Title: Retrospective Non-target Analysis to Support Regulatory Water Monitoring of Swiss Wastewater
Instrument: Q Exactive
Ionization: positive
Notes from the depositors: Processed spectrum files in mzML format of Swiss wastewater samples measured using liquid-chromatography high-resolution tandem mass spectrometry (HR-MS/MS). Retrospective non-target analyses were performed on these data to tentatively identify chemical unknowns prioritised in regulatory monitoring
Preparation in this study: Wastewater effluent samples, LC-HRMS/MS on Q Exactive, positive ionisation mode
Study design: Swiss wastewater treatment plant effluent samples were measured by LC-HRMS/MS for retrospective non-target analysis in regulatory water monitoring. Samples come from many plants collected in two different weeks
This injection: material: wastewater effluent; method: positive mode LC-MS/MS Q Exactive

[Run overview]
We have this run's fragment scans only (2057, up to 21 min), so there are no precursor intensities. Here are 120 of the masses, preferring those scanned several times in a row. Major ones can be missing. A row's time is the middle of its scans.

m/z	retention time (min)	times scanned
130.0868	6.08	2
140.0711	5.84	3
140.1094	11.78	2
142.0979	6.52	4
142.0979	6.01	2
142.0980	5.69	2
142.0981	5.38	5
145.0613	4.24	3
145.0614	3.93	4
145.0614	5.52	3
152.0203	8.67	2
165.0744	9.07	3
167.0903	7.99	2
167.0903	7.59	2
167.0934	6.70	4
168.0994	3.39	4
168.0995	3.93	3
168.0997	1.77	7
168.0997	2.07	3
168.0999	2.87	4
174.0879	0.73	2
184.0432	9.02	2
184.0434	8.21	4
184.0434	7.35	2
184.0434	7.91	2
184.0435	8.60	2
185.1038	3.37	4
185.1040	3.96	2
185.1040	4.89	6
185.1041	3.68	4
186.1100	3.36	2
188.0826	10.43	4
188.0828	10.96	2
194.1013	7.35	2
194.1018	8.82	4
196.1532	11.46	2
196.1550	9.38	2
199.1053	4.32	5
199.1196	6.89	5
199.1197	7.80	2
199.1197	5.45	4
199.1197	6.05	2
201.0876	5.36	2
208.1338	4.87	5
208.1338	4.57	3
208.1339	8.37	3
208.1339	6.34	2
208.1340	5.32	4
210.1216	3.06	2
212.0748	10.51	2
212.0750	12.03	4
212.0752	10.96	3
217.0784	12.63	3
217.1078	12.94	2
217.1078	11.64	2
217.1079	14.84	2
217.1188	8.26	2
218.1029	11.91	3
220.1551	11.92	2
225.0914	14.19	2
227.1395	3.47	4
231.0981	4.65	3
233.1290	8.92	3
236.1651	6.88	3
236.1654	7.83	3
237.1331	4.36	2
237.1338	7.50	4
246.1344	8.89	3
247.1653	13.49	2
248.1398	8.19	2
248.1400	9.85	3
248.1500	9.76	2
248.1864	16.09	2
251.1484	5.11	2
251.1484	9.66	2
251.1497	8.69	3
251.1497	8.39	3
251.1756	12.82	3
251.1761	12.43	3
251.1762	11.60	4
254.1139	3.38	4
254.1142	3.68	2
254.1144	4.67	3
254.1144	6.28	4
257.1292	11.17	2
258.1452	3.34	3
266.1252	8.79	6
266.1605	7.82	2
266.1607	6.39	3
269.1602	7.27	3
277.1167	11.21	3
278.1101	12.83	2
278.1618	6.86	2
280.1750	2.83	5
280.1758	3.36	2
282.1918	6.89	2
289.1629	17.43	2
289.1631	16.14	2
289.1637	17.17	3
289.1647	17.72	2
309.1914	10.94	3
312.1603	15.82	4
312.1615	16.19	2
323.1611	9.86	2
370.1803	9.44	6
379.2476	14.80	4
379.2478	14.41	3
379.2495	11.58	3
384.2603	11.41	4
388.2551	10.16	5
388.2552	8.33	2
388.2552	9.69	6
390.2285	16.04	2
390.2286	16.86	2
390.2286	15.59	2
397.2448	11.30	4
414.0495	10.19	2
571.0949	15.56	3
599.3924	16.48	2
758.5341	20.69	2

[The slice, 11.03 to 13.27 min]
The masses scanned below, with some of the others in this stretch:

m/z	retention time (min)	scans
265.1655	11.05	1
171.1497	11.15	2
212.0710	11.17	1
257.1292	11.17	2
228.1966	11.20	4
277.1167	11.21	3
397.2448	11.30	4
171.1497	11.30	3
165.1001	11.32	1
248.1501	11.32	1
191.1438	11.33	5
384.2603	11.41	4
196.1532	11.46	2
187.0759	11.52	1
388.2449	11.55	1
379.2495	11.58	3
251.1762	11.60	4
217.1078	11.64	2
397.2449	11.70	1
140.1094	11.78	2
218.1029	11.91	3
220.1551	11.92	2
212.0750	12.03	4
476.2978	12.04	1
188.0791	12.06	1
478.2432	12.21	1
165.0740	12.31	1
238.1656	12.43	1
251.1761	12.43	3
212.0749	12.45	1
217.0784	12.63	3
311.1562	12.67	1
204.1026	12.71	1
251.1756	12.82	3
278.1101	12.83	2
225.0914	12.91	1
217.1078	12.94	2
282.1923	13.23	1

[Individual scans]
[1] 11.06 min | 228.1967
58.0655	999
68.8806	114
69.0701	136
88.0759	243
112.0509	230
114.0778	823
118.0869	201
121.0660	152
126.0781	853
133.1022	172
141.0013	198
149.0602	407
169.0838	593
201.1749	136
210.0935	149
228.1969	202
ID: Tentative composition C13H26NO2+.

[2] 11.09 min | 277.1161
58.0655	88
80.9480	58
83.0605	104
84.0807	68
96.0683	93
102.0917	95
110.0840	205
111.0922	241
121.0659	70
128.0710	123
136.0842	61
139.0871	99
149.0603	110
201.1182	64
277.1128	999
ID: By mass alone: 139.0871 C7H11N2O+, 128.0710 C6H10NO2+, 111.0922 C6H11N2+, 102.0917 C5H12NO+, 84.0807 C5H10N+, 83.0605 C4H7N2+, 58.0655 C3H8N+. No confident formula. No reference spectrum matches.

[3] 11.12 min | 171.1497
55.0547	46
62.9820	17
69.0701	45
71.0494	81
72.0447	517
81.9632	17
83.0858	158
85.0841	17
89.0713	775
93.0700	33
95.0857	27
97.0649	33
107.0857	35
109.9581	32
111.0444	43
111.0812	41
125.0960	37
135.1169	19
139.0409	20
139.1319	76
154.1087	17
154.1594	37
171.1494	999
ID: [M+H]+ of C9H18N2O; best candidate, uncertain: 3-Cyclohexyl-1,1-dimethylurea, CN(C)C(=O)NC1CCCCC1.
Ranked candidates for C9H18N2O [M+H]+:
0.63 3-Cyclohexyl-1,1-dimethylurea, CN(C)C(=O)NC1CCCCC1
0.37 something else
Fragment ions:
55.0547: C4H7+
69.0701: C5H9+
71.0494: C4H7O+
72.0447: C3H6NO+ (loss of C6H13N)
83.0858: C6H11+ (loss of C3H8N2O)
89.0713: C3H9N2O+ (loss of C6H10)
93.0700: C7H9+
97.0649: C6H9O+ (loss of C3H10N2)
107.0857: C8H11+
111.0812: C7H11O+ (loss of C2H8N2)
125.0960: C8H13O+ (loss of CH6N2)
171.1494: C9H19N2O+ (precursor)

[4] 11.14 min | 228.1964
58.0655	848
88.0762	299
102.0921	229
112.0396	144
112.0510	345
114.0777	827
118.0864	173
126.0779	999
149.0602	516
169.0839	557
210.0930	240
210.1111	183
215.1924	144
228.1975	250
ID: Tentative composition C13H26NO2+.

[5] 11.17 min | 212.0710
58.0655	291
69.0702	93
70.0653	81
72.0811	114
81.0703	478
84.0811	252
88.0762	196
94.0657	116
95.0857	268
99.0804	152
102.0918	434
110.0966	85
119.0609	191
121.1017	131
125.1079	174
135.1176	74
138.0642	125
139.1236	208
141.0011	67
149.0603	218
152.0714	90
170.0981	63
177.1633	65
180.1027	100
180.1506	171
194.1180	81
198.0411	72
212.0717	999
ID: By mass alone: 119.0609 C7H7N2+, 88.0762 C4H10NO+, 72.0811 C4H10N+, 70.0653 C4H8N+, 58.0655 C3H8N+. No confident formula. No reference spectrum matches.

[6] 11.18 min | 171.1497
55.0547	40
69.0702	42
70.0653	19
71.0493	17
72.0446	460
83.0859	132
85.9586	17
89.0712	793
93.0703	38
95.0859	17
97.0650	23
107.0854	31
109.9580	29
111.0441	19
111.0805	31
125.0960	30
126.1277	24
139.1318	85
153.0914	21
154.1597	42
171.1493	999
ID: [M+H]+ of C9H18N2O; best candidate, uncertain: 3-Cyclohexyl-1,1-dimethylurea, CN(C)C(=O)NC1CCCCC1.
Ranked candidates for C9H18N2O [M+H]+:
0.63 3-Cyclohexyl-1,1-dimethylurea, CN(C)C(=O)NC1CCCCC1
0.37 something else
Fragment ions:
55.0547: C4H7+
69.0702: C5H9+
72.0446: C3H6NO+ (loss of C6H13N)
83.0859: C6H11+ (loss of C3H8N2O)
89.0712: C3H9N2O+ (loss of C6H10)
93.0703: C7H9+
171.1493: C9H19N2O+ (precursor)

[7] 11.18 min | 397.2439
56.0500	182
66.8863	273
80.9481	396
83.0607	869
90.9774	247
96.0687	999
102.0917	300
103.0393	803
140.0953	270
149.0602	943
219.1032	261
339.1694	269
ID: By mass alone: 103.0393 C4H7O3+, 102.0917 C5H12NO+, 83.0607 C4H7N2+, 56.0500 C3H6N+. No confident formula. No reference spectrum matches.

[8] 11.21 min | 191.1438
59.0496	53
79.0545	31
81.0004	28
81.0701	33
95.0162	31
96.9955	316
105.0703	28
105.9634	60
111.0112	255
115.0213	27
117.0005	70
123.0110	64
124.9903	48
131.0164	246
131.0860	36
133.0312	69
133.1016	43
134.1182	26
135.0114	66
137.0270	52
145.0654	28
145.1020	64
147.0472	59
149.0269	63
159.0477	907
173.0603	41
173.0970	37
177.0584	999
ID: Tentative composition C13H19O+. Much of the strong signal is not assigned to this ion.

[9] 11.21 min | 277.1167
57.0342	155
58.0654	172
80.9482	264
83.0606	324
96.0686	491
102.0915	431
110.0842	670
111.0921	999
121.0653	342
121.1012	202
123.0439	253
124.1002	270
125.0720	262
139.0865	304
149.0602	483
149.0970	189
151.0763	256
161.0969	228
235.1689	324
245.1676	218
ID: By mass alone: 149.0970 C10H13O+, 121.1012 C9H13+, 121.0653 C8H9O+, 111.0921 C6H11N2+, 102.0915 C5H12NO+, 83.0606 C4H7N2+, 58.0654 C3H8N+. No confident formula. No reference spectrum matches.

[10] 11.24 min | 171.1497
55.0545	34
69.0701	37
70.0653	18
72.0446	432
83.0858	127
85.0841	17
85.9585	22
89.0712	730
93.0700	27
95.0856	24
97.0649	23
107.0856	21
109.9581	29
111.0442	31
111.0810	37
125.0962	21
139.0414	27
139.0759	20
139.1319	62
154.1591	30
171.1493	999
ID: [M+H]+ of C9H18N2O; best candidate, uncertain: 3-Cyclohexyl-1,1-dimethylurea, CN(C)C(=O)NC1CCCCC1.
Ranked candidates for C9H18N2O [M+H]+:
0.64 3-Cyclohexyl-1,1-dimethylurea, CN(C)C(=O)NC1CCCCC1
0.36 something else
Fragment ions:
55.0545: C4H7+
69.0701: C5H9+
72.0446: C3H6NO+ (loss of C6H13N)
83.0858: C6H11+ (loss of C3H8N2O)
89.0712: C3H9N2O+ (loss of C6H10)
111.0810: C7H11O+ (loss of C2H8N2)
171.1493: C9H19N2O+ (precursor)

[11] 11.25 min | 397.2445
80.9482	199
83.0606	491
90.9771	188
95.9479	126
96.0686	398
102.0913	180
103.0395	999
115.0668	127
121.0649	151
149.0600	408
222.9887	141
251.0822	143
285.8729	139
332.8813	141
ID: By mass alone: 121.0649 C8H9O+, 103.0395 C4H7O3+, 102.0913 C5H12NO+, 83.0606 C4H7N2+. No confident formula. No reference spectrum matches.

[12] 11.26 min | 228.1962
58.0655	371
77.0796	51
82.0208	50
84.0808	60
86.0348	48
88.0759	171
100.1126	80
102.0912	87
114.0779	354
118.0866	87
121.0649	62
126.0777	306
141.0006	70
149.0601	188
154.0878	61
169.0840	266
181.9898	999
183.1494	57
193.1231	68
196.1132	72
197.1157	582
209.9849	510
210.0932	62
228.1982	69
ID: Tentative composition C13H26NO2+. A better scan would help confirm this.

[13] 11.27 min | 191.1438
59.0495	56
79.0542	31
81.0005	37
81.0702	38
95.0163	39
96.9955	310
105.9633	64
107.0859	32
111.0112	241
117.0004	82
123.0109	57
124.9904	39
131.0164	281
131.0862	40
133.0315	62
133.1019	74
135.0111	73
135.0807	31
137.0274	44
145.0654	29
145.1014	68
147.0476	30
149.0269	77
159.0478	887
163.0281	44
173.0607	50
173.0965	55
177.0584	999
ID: Tentative composition C13H19O+. Much of the strong signal is not assigned to this ion.

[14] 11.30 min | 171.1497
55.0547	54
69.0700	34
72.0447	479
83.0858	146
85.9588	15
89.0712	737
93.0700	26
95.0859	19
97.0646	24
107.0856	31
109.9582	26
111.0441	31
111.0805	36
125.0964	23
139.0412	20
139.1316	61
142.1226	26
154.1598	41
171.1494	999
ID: [M+H]+ of C9H18N2O; best candidate, uncertain: 3-Cyclohexyl-1,1-dimethylurea, CN(C)C(=O)NC1CCCCC1.
Ranked candidates for C9H18N2O [M+H]+:
0.64 3-Cyclohexyl-1,1-dimethylurea, CN(C)C(=O)NC1CCCCC1
0.36 something else
Fragment ions:
55.0547: C4H7+
69.0700: C5H9+
72.0447: C3H6NO+ (loss of C6H13N)
83.0858: C6H11+ (loss of C3H8N2O)
89.0712: C3H9N2O+ (loss of C6H10)
107.0856: C8H11+
111.0805: C7H11O+ (loss of C2H8N2)
171.1494: C9H19N2O+ (precursor)

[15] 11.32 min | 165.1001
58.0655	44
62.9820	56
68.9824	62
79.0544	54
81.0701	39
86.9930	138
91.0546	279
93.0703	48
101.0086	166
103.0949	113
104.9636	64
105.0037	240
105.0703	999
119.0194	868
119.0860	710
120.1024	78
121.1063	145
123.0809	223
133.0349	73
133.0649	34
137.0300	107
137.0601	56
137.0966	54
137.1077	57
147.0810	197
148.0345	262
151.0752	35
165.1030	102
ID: By mass alone: 120.1024 C5H14NO2+. No confident formula. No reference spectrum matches.

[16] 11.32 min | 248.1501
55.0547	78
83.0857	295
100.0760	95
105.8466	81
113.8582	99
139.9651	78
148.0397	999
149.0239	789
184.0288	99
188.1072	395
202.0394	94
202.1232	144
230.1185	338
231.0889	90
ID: By mass alone: 100.0760 C5H10NO+, 83.0857 C6H11+, 55.0547 C4H7+. No confident formula. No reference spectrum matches.

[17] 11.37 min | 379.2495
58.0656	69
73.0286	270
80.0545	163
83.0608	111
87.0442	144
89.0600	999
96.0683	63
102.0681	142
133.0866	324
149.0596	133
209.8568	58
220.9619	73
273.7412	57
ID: Tentative composition C22H35O5+.
Fragment ions:
73.0286: C3H5O2+
87.0442: C4H7O2+
149.0596: C9H9O2+

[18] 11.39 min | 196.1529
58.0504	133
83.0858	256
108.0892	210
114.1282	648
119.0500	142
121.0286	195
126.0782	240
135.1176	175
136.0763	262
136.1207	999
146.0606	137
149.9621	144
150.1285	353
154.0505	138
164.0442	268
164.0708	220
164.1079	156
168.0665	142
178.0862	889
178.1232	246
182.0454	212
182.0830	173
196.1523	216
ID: No confident formula. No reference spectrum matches.

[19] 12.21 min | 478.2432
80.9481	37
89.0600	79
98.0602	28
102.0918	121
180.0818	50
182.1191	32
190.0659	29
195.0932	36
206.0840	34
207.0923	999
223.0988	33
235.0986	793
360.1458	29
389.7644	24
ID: By mass alone: 102.0918 C5H12NO+, 89.0600 C4H9O2+. No confident formula. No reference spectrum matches.

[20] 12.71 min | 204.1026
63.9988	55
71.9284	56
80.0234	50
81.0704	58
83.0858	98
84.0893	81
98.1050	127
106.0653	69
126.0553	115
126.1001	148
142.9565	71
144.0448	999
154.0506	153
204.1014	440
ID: Ion formula C12H14NO2+; adduct and structure open.
Fragment ions:
81.0704: C6H9+
83.0858: C6H11+
106.0653: C7H8N+ (loss of C5H6O2)
126.0553: C6H8NO2+ (loss of C6H6)
144.0448: C9H6NO+ (loss of C3H8O)
204.1014: C12H14NO2+ (precursor)

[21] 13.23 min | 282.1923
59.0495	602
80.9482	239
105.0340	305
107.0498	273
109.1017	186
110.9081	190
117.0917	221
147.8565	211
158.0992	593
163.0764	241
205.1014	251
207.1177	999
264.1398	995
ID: By mass alone: 117.0917 C6H13O2+, 59.0495 C3H7O+. No confident formula. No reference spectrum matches.

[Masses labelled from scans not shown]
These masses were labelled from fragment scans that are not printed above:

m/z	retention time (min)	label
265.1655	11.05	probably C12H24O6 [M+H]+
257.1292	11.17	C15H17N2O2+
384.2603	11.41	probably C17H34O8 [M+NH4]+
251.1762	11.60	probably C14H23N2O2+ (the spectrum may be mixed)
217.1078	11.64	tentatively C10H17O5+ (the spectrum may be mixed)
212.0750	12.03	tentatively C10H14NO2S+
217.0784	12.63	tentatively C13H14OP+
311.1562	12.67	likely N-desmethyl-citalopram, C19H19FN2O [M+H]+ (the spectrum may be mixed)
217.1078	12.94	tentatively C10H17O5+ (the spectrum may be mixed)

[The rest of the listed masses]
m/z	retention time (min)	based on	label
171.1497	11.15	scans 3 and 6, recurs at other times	tentatively 3-Cyclohexyl-1,1-dimethylurea, C9H18N2O [M+H]+ (perhaps background, or a peak's tail)
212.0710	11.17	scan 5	unassigned
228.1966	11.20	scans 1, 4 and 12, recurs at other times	tentatively C13H26NO2+ (perhaps background, or a peak's tail)
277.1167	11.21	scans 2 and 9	unassigned
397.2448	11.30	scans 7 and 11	unassigned
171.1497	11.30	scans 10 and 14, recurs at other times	tentatively 3-Cyclohexyl-1,1-dimethylurea, C9H18N2O [M+H]+ (perhaps background, or a peak's tail)
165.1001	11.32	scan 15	unassigned
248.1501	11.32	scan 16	unassigned
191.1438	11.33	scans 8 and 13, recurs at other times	tentatively C13H19O+ (the spectrum may be mixed) (perhaps background, or a peak's tail)
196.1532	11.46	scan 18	unassigned
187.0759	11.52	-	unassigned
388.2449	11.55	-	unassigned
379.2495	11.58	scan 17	tentatively C22H35O5+
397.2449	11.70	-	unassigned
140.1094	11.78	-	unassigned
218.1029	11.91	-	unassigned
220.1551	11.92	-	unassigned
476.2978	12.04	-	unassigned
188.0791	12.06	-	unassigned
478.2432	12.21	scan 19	unassigned
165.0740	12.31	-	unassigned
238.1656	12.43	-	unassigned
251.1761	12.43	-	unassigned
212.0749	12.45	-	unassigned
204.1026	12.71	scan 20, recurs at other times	C12H14NO2+ (perhaps background, or a peak's tail)
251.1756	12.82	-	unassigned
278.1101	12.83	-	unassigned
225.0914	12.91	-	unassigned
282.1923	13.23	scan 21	unassigned